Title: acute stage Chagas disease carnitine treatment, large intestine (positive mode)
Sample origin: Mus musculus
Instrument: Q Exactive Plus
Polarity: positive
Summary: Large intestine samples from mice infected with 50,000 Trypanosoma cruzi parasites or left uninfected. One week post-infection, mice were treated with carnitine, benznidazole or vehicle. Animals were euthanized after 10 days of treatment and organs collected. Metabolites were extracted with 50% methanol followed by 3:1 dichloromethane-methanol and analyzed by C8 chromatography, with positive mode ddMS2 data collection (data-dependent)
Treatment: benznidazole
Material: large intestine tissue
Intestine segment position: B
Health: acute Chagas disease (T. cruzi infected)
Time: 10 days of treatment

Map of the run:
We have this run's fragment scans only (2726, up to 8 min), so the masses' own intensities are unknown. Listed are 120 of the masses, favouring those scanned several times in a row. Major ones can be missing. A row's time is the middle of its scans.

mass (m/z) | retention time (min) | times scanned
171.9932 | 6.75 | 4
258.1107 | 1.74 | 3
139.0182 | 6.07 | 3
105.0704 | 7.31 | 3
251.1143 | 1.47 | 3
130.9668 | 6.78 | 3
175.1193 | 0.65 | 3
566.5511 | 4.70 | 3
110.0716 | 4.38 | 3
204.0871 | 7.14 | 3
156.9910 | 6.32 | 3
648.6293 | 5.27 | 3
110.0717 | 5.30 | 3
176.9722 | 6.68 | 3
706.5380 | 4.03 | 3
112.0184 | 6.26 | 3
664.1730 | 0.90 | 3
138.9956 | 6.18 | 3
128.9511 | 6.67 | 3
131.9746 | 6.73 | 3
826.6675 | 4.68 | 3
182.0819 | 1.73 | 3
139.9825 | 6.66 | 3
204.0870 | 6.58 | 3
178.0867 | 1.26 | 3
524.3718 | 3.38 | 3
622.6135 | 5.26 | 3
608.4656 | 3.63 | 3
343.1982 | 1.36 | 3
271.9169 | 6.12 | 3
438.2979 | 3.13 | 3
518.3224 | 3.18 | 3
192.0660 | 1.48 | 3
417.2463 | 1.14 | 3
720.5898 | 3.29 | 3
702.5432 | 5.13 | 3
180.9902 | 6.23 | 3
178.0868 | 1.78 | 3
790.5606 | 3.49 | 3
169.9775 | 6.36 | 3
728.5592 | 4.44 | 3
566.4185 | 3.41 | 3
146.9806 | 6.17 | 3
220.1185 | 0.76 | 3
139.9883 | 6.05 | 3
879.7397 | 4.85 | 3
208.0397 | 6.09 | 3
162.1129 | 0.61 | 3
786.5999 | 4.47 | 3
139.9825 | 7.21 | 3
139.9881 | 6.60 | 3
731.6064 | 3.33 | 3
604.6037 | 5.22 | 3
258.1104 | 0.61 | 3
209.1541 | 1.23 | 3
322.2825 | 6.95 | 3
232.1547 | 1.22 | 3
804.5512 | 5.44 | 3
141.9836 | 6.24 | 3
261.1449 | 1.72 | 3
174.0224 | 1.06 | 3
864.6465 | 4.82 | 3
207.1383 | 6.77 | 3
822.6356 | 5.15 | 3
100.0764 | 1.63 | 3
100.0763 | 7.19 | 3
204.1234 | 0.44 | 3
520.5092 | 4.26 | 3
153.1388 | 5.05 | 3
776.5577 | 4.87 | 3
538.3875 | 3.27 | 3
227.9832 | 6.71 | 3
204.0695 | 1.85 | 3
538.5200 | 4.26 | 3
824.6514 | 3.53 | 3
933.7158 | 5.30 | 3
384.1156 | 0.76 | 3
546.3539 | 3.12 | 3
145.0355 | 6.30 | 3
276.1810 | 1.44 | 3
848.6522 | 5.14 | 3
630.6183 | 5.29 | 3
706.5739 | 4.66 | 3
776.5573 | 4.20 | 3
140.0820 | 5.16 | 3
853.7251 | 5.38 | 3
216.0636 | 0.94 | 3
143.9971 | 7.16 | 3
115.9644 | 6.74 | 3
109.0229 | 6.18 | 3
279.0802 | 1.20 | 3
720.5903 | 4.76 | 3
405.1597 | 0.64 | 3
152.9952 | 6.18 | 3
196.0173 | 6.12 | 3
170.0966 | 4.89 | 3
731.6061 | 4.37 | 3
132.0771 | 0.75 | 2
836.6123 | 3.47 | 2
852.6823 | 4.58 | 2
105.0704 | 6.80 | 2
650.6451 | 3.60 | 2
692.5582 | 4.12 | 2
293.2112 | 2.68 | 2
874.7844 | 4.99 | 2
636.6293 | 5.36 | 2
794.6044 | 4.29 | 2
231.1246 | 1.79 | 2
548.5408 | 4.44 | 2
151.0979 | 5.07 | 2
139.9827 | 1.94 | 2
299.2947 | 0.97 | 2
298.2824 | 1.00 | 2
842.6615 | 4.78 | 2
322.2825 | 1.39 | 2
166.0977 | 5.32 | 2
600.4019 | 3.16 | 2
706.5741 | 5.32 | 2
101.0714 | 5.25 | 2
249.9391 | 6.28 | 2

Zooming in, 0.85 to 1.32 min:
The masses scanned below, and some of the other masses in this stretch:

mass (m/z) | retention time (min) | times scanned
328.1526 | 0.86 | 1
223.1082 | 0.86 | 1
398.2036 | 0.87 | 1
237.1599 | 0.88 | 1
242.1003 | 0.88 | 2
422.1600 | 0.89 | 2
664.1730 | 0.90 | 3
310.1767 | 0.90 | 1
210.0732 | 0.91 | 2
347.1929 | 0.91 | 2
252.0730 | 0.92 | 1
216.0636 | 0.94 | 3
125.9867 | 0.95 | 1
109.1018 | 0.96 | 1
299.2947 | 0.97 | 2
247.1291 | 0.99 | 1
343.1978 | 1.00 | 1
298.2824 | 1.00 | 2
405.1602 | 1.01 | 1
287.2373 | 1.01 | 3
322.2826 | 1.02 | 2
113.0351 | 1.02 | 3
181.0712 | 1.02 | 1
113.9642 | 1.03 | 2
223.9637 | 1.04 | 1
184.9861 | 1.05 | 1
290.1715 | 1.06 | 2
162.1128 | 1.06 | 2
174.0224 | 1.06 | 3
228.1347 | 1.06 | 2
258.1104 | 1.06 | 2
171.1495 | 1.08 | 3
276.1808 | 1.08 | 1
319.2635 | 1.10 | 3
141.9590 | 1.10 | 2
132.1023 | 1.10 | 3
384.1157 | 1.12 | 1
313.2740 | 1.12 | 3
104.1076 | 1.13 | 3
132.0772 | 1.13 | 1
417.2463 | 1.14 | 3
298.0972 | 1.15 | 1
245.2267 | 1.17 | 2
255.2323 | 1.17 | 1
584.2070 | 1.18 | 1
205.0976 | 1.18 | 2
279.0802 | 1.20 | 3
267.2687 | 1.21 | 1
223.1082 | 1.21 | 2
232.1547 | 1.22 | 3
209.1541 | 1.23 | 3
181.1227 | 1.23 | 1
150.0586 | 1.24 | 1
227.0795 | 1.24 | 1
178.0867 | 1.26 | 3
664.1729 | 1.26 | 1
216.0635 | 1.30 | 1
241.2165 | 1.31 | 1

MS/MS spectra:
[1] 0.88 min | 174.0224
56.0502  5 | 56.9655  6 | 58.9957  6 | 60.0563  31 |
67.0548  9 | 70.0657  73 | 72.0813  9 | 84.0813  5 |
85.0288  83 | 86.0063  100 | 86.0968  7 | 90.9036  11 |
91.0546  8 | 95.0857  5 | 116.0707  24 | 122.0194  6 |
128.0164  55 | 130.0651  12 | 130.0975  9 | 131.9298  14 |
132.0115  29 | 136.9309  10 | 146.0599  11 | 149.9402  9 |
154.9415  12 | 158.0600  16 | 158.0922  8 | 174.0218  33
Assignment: Tentative composition C6H8NO3S+. This ion alone may not settle the call.
Annotated peaks:
  56.0502: C3H6N+
  58.9957: C2H3S+
  67.0548: C5H7+
  70.0657: C4H8N+
  85.0288: C4H5O2+ (C2H3NOS lost)
  86.0063: C3H4NS+ (C3H4O3 lost)
  128.0164: C5H6NOS+ (CH2O2 lost)
  132.0115: C4H6NO2S+ (C2H2O lost)
  174.0218: precursor

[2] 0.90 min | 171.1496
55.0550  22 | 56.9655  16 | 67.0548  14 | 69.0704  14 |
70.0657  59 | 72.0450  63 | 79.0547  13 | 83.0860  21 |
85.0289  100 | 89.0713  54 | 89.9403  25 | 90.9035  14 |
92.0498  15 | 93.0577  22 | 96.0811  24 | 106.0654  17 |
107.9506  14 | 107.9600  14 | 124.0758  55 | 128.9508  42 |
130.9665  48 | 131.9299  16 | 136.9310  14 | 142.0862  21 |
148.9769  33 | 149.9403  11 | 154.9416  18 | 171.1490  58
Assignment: Tentative composition C9H19N2O+. A better scan would help confirm this.

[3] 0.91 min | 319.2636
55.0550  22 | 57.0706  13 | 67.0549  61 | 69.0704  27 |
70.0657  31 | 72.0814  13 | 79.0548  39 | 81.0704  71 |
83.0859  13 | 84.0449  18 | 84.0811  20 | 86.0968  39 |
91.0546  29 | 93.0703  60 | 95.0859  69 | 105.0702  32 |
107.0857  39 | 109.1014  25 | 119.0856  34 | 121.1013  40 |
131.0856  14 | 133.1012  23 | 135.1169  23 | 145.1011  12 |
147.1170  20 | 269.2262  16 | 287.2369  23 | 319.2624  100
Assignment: Precursor loses CH4O to 287.2369. Fragments with one fitting formula: 147.1170 C11H15+, 145.1011 C11H13+, 135.1169 C10H15+, 133.1012 C10H13+, 131.0856 C10H11+, 121.1013 C9H13+, 119.0856 C9H11+, 109.1014 C8H13+, 107.0857 C8H11+, 105.0702 C8H9+, 95.0859 C7H11+, 93.0703 C7H9+, 91.0546 C7H7+, 86.0968 C5H12N+, 84.0811 C5H10N+, 84.0449 C4H6NO+, 83.0859 C6H11+, 81.0704 C6H9+, 79.0548 C6H7+, 72.0814 C4H10N+, 70.0657 C4H8N+, 69.0704 C5H9+, 67.0549 C5H7+, 57.0706 C4H9+, 55.0550 C4H7+. Possible markers: 91.0546 (benzyl or tropylium), 86.0968 (leucine or isoleucine immonium), 84.0811 (lysine or pipecolate immonium). Formula: undetermined. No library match.

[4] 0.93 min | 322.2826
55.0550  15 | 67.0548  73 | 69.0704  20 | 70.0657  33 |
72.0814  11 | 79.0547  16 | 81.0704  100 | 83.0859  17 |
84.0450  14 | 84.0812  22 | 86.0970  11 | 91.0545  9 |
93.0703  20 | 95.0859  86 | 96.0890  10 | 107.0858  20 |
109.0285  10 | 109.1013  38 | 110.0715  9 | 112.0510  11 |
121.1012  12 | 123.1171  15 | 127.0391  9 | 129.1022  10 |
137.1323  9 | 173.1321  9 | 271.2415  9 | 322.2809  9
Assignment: Fragments with one fitting formula: 121.1012 C9H13+, 110.0715 C5H8N3+, 109.1013 C8H13+, 109.0285 C6H5O2+, 107.0858 C8H11+, 95.0859 C7H11+, 93.0703 C7H9+, 91.0545 C7H7+, 86.0970 C5H12N+, 84.0812 C5H10N+, 84.0450 C4H6NO+, 83.0859 C6H11+, 81.0704 C6H9+, 79.0547 C6H7+, 72.0814 C4H10N+, 70.0657 C4H8N+, 69.0704 C5H9+, 67.0548 C5H7+, 55.0550 C4H7+. Possible markers: 84.0812 (lysine or pipecolate immonium), 70.0657 (proline immonium). Formula: undetermined. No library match.

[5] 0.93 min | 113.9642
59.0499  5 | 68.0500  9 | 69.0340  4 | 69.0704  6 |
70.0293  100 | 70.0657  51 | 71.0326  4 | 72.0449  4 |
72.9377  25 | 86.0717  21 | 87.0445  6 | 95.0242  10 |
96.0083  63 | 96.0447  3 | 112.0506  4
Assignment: Formula: undetermined. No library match.

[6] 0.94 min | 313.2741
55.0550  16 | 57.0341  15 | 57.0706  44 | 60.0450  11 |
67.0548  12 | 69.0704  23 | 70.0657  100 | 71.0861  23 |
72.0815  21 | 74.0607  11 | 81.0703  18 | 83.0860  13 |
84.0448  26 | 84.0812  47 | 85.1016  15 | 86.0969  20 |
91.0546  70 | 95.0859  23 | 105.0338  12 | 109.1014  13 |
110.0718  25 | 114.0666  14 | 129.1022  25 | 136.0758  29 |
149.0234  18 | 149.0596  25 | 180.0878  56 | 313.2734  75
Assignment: Fragments with one fitting formula: 109.1014 C8H13+, 95.0859 C7H11+, 91.0546 C7H7+, 86.0969 C5H12N+, 85.1016 C6H13+, 84.0812 C5H10N+, 84.0448 C4H6NO+, 83.0860 C6H11+, 81.0703 C6H9+, 74.0607 C3H8NO+, 72.0815 C4H10N+, 71.0861 C5H11+, 70.0657 C4H8N+, 69.0704 C5H9+, 67.0548 C5H7+, 60.0450 C2H6NO+, 57.0706 C4H9+, 57.0341 C3H5O+, 55.0550 C4H7+. Possible markers: 91.0546 (benzyl or tropylium), 86.0969 (leucine or isoleucine immonium), 84.0812 (lysine or pipecolate immonium). Formula: undetermined. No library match.

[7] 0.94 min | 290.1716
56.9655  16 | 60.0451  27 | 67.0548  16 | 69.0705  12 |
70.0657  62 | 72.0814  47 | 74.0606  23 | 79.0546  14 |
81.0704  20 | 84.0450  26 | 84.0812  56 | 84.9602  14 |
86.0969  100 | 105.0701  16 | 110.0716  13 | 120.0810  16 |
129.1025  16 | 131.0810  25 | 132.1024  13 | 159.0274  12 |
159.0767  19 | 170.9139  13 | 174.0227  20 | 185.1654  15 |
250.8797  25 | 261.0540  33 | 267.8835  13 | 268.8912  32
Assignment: Likely formula C12H23N3O5 ([M+H]+, ion C12H24N3O5+).
Annotated peaks:
  60.0451: C2H6NO+
  67.0548: C5H7+
  69.0705: C5H9+
  70.0657: C4H8N+
  72.0814: C4H10N+
  74.0606: C3H8NO+
  79.0546: C6H7+
  81.0704: C6H9+
  84.0450: C4H6NO+
  84.0812: C5H10N+
  86.0969: C5H12N+
  105.0701: C8H9+
  110.0716: C5H8N3+
  120.0810: C8H10N+
  129.1025: C6H13N2O+
  131.0810: C5H11N2O2+
  132.1024: C6H14NO2+
  159.0274: C4H5N3O4+•
  159.0767: C6H11N2O3+
  185.1654: C10H21N2O+

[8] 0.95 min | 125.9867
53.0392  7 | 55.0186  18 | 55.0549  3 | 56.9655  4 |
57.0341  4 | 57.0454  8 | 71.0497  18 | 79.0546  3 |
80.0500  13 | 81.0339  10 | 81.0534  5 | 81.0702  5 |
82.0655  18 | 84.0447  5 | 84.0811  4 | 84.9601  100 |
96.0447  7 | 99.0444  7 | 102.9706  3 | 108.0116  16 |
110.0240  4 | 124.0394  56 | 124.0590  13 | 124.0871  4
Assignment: Formula: undetermined. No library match.

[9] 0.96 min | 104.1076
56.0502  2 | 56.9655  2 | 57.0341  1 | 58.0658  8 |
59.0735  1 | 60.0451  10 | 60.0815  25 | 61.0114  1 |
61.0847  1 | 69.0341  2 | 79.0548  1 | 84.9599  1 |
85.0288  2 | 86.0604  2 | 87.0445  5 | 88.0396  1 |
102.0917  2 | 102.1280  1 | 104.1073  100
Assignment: Tentative composition C5H14NO+. Possibly formed in the source.
Annotated peaks:
  56.0502: C3H6N+
  58.0658: C3H8N+ (C2H6O lost)
  60.0451: C2H6NO+ (C3H8 lost)
  60.0815: C3H10N+ (C2H4O lost)
  104.1073: precursor

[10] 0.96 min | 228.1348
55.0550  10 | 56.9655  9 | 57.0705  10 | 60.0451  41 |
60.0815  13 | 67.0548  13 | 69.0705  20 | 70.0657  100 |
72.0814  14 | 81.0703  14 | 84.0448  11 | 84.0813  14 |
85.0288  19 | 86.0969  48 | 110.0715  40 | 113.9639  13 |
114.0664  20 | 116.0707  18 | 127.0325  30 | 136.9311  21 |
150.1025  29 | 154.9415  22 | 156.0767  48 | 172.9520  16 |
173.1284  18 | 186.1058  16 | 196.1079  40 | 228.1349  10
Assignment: Tentative composition C10H18N3O3+. This ion alone may not settle the call.
Annotated peaks:
  55.0550: C4H7+
  57.0705: C4H9+
  60.0451: C2H6NO+
  60.0815: C3H10N+
  67.0548: C5H7+
  69.0705: C5H9+
  70.0657: C4H8N+
  72.0814: C4H10N+
  81.0703: C6H9+
  84.0448: C4H6NO+
  84.0813: C5H10N+
  85.0288: C4H5O2+
  86.0969: C5H12N+
  110.0715: C5H8N3+
  114.0664: C4H8N3O+
  116.0707: C5H10NO2+
  150.1025: C8H12N3+ (C2H6O3 lost)
  156.0767: C6H10N3O2+ (C4H8O lost)
  173.1284: C8H17N2O2+ (C2HNO lost)
  196.1079: C9H14N3O2+ (CH4O lost)
  228.1349: precursor

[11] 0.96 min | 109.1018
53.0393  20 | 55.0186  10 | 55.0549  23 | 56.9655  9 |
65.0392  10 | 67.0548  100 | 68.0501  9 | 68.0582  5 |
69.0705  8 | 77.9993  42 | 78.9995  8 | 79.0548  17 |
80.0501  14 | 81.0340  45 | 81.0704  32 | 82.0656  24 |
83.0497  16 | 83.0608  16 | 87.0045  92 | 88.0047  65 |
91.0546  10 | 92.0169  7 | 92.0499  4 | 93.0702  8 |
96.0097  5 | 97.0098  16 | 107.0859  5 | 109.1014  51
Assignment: The ion is C8H13+. A better scan would help confirm this. Some main peaks are unassigned, so the spectrum may be mixed.

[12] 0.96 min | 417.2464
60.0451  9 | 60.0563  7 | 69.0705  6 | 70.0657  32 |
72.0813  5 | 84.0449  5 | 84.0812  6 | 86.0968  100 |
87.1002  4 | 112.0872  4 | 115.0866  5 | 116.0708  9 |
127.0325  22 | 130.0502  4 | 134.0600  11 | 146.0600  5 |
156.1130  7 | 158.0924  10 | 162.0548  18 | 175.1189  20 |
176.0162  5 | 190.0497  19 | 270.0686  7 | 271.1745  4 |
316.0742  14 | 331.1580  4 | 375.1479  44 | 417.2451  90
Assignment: Likely formula C17H32N6O6 ([M+H]+, ion C17H33N6O6+).
Annotated peaks:
  60.0451: C2H6NO+
  69.0705: C5H9+
  70.0657: C4H8N+
  72.0813: C4H10N+
  84.0449: C4H6NO+
  84.0812: C5H10N+
  86.0968: C5H12N+
  112.0872: C5H10N3+
  115.0866: C5H11N2O+
  116.0708: C5H10NO2+
  130.0502: C5H8NO3+
  134.0600: C8H8NO+
  146.0600: C9H8NO+
  156.1130: C7H14N3O+
  158.0924: C6H12N3O2+
  162.0548: C9H8NO2+
  175.1189: C6H15N4O2+
  190.0497: C10H8NO3+
  271.1745: C7H23N6O5+
  417.2451: precursor

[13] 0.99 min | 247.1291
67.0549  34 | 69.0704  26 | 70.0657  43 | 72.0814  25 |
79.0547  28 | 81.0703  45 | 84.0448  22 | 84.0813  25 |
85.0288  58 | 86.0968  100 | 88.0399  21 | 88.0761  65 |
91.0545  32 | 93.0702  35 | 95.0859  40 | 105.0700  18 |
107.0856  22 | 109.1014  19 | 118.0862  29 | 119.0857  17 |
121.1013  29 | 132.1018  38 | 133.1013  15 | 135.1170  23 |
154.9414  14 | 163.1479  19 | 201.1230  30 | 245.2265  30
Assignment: Tentative composition C10H19N2O5+.
Annotated peaks:
  67.0549: C5H7+
  69.0704: C5H9+
  70.0657: C4H8N+
  72.0814: C4H10N+
  79.0547: C6H7+
  81.0703: C6H9+
  84.0448: C4H6NO+
  84.0813: C5H10N+
  85.0288: C4H5O2+
  86.0968: C5H12N+
  88.0399: C3H6NO2+
  88.0761: C4H10NO+
  91.0545: C7H7+
  93.0702: C7H9+
  95.0859: C7H11+
  105.0700: C8H9+
  107.0856: C8H11+
  109.1014: C8H13+
  118.0862: C5H12NO2+
  119.0857: C9H11+
  121.1013: C9H13+
  132.1018: C6H14NO2+
  201.1230: C9H17N2O3+ (CH2O2 lost)

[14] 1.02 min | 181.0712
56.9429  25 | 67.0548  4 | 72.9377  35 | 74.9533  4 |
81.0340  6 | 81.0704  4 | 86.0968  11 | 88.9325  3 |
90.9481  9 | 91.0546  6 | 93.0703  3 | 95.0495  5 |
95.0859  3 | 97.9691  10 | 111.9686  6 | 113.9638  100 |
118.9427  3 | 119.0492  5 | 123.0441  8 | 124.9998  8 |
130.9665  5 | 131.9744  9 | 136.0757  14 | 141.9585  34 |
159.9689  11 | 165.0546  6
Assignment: Tentative composition C7H9N4O2+. This spectrum alone may not be enough to confirm it. Some main peaks are unassigned, so the spectrum may be mixed.

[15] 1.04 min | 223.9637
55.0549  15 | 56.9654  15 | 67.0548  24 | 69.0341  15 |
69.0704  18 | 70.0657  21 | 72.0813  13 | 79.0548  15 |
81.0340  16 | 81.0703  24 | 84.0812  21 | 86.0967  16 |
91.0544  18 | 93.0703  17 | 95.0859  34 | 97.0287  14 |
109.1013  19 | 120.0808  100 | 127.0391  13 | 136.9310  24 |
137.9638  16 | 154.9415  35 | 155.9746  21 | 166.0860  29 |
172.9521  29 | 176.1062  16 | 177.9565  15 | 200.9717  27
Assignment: Precursor loses C3H2O3 to 137.9638. Formula: undetermined. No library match.

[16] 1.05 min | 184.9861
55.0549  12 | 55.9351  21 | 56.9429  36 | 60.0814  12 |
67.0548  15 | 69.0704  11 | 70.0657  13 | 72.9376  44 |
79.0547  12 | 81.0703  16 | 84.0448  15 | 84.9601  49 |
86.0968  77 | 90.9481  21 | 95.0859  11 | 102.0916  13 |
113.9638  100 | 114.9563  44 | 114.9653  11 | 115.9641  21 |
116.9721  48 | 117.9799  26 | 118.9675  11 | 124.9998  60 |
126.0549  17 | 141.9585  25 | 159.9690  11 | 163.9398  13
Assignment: Formula: undetermined. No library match.

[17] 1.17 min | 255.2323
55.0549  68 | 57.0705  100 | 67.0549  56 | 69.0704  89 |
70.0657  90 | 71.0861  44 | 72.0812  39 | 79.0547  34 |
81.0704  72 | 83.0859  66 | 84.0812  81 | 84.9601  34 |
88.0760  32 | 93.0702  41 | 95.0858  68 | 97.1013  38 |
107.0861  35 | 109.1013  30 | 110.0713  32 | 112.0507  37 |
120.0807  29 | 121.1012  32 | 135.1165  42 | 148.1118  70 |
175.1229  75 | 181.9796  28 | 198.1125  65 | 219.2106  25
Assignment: Precursor loses 2 H2O to 219.2106. Fragments with one fitting formula: 109.1013 C8H13+, 97.1013 C7H13+, 95.0858 C7H11+, 83.0859 C6H11+, 81.0704 C6H9+, 71.0861 C5H11+, 69.0704 C5H9+, 67.0549 C5H7+, 57.0705 C4H9+, 55.0549 C4H7+. Formula: undetermined. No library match.

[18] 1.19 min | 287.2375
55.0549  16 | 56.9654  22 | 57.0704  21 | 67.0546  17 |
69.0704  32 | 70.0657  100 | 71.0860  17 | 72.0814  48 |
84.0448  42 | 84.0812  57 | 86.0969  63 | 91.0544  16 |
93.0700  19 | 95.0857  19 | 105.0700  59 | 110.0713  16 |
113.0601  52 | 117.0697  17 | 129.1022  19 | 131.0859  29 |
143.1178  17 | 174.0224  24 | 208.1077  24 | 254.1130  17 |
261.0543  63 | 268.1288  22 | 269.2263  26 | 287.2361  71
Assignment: Precursor loses H2O to 269.2263. Fragments with one fitting formula: 131.0859 C10H11+, 117.0697 C9H9+, 105.0700 C8H9+, 95.0857 C7H11+, 93.0700 C7H9+, 91.0544 C7H7+, 86.0969 C5H12N+, 84.0812 C5H10N+, 84.0448 C4H6NO+, 72.0814 C4H10N+, 71.0860 C5H11+, 70.0657 C4H8N+, 69.0704 C5H9+, 67.0546 C5H7+, 57.0704 C4H9+, 55.0549 C4H7+. Possible markers: 91.0544 (benzyl or tropylium), 86.0969 (leucine or isoleucine immonium), 84.0812 (lysine or pipecolate immonium). Formula: undetermined. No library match.

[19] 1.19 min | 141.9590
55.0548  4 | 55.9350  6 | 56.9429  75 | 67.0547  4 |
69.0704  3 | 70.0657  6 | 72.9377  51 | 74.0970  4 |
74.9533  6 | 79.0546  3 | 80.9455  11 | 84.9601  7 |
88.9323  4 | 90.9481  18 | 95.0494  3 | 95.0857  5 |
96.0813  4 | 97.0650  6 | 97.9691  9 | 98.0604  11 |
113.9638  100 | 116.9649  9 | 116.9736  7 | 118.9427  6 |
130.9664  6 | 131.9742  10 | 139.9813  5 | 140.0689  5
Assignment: Reads as iron adduct ion (FeC3H4NO2+).

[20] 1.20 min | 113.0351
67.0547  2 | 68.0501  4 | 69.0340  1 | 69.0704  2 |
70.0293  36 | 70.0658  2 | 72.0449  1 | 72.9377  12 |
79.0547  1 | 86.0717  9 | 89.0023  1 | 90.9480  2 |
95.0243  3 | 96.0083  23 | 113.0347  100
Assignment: Likely Uracil, O=c1cc[nH]c(=O)[nH]1 (C4H4N2O2, [M+H]+).
Annotated peaks:
  70.0293: C3H4NO+ (HNCO lost)
  95.0243: C4H3N2O+ (H2O lost)
  96.0083: C4H2NO2+ (NH3 lost)
  113.0347: precursor
Candidates for C4H4N2O2 [M+H]+, with the chance of each:
  Uracil, O=c1cc[nH]c(=O)[nH]1, p=76%
  something else, p=24%

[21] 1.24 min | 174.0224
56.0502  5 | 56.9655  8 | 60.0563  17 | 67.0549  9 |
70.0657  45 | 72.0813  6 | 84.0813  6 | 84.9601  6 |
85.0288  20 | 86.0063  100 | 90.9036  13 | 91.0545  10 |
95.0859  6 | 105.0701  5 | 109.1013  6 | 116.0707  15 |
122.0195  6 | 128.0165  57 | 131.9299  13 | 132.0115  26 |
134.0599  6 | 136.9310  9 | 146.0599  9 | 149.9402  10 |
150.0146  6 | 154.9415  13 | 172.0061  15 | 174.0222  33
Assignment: Tentative composition C6H8NO3S+. This spectrum alone may not be enough to confirm it.
Annotated peaks:
  56.0502: C3H6N+
  67.0549: C5H7+
  70.0657: C4H8N+
  85.0288: C4H5O2+ (C2H3NOS lost)
  86.0063: C3H4NS+ (C3H4O3 lost)
  128.0165: C5H6NOS+ (CH2O2 lost)
  132.0115: C4H6NO2S+ (C2H2O lost)
  174.0222: precursor
Candidates for C6H7NO3S [M+H]+, with the chance of each:
  CC(=O)C1=NC(C(=O)O)CS1 (in silico), p=15%
  7-oxo-4-thia-1-azabicyclo[3.2.0]heptane-2-carboxylic acid, O=C(O)C1CSC2CC(=O)N21, p=5%
  something else, p=80%

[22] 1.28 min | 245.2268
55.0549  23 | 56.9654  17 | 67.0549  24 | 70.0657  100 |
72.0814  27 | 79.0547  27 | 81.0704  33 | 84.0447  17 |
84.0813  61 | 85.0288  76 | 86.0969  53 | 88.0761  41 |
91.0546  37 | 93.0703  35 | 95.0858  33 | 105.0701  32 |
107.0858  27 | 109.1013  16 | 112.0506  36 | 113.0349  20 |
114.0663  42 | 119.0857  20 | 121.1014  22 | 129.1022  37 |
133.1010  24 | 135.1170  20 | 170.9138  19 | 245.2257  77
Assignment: Fragments with one fitting formula: 135.1170 C10H15+, 133.1010 C10H13+, 121.1014 C9H13+, 119.0857 C9H11+, 109.1013 C8H13+, 107.0858 C8H11+, 105.0701 C8H9+, 95.0858 C7H11+, 93.0703 C7H9+, 91.0546 C7H7+, 81.0704 C6H9+, 79.0547 C6H7+, 67.0549 C5H7+, 55.0549 C4H7+. Possible markers: 91.0546 (benzyl or tropylium). Formula: undetermined. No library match.

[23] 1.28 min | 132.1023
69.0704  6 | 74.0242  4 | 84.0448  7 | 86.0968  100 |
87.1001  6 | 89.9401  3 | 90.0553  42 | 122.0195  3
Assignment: [M+H]+ of C6H13NO2; a weak lead is Leucine, CC(C)CC(N)C(=O)O or something close to it. Class: Carboxylic acids and derivatives.
Annotated peaks:
  69.0704: C5H9+ (CH5NO2 lost)
  84.0448: C4H6NO+
  86.0968: C5H12N+ (CH2O2 lost)
  90.0553: C3H8NO2+ (C3H6 lost)

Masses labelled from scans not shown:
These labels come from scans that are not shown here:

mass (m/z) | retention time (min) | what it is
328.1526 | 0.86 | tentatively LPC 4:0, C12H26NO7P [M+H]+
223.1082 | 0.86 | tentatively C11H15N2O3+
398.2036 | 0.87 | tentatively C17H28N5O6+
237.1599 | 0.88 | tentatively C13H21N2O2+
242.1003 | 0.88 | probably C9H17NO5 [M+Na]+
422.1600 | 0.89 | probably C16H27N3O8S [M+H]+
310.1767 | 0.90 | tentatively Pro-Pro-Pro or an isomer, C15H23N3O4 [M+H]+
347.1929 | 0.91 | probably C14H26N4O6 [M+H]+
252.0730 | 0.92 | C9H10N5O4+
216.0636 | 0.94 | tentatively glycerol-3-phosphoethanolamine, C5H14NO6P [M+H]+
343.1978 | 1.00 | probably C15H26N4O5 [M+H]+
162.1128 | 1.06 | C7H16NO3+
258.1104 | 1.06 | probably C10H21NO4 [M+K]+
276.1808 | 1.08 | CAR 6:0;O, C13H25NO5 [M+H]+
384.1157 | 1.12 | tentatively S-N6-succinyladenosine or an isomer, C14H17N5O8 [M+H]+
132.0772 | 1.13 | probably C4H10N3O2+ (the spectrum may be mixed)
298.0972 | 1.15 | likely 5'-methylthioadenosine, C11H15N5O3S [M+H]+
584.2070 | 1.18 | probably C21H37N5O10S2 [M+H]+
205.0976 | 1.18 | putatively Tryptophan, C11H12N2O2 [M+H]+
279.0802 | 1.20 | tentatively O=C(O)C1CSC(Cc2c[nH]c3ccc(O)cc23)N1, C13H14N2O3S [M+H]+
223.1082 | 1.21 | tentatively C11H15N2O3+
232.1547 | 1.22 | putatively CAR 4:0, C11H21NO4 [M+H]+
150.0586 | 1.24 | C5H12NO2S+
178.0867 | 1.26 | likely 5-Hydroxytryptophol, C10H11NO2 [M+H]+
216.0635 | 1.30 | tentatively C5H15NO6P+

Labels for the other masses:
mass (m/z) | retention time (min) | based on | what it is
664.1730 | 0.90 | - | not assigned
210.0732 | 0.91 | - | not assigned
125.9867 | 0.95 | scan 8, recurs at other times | not assigned (perhaps background, or a peak's tail)
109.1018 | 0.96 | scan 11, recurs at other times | probably C8H13+ (the spectrum may be mixed) (perhaps background, or a peak's tail)
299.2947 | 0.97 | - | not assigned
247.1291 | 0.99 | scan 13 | tentatively C10H19N2O5+
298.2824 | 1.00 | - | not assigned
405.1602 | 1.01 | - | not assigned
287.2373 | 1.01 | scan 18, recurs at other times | not assigned (perhaps background, or a peak's tail)
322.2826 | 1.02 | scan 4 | not assigned
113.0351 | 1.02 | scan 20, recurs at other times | likely Uracil, C4H4N2O2 [M+H]+ (perhaps background, or a peak's tail)
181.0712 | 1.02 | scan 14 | tentatively C7H9N4O2+ (the spectrum may be mixed)
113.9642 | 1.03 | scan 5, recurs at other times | not assigned (perhaps background, or a peak's tail)
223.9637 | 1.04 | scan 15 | not assigned
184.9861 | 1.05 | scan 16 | not assigned
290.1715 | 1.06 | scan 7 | probably C12H23N3O5 [M+H]+
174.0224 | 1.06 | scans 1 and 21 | tentatively C6H8NO3S+
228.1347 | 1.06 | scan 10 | tentatively C10H18N3O3+
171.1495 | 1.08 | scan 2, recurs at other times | tentatively C9H19N2O+ (perhaps background, or a peak's tail)
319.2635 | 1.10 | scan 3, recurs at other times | not assigned (perhaps background, or a peak's tail)
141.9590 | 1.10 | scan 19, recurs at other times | probably an iron adduct ion (perhaps background, or a peak's tail)
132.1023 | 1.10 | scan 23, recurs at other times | tentatively Leucine or an isomer, C6H13NO2 [M+H]+ (perhaps background, or a peak's tail)
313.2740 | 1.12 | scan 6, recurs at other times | not assigned (perhaps background, or a peak's tail)
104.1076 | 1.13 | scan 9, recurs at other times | tentatively C5H14NO+ (perhaps background, or a peak's tail)
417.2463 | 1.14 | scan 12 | probably C17H32N6O6 [M+H]+
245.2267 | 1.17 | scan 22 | not assigned
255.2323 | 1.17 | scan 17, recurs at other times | not assigned (perhaps background, or a peak's tail)
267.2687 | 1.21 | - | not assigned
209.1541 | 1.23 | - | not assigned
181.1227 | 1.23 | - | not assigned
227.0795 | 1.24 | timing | probably [M+Na]+ of the molecule that gives 205.0976 (putatively Tryptophan)
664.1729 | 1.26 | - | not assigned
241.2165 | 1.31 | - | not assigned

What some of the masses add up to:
- At 1.18 min, 2 masses probably come from one molecule, putatively Tryptophan (C11H12N2O2): 205.0976 [M+H]+ and 227.0795 [M+Na]+.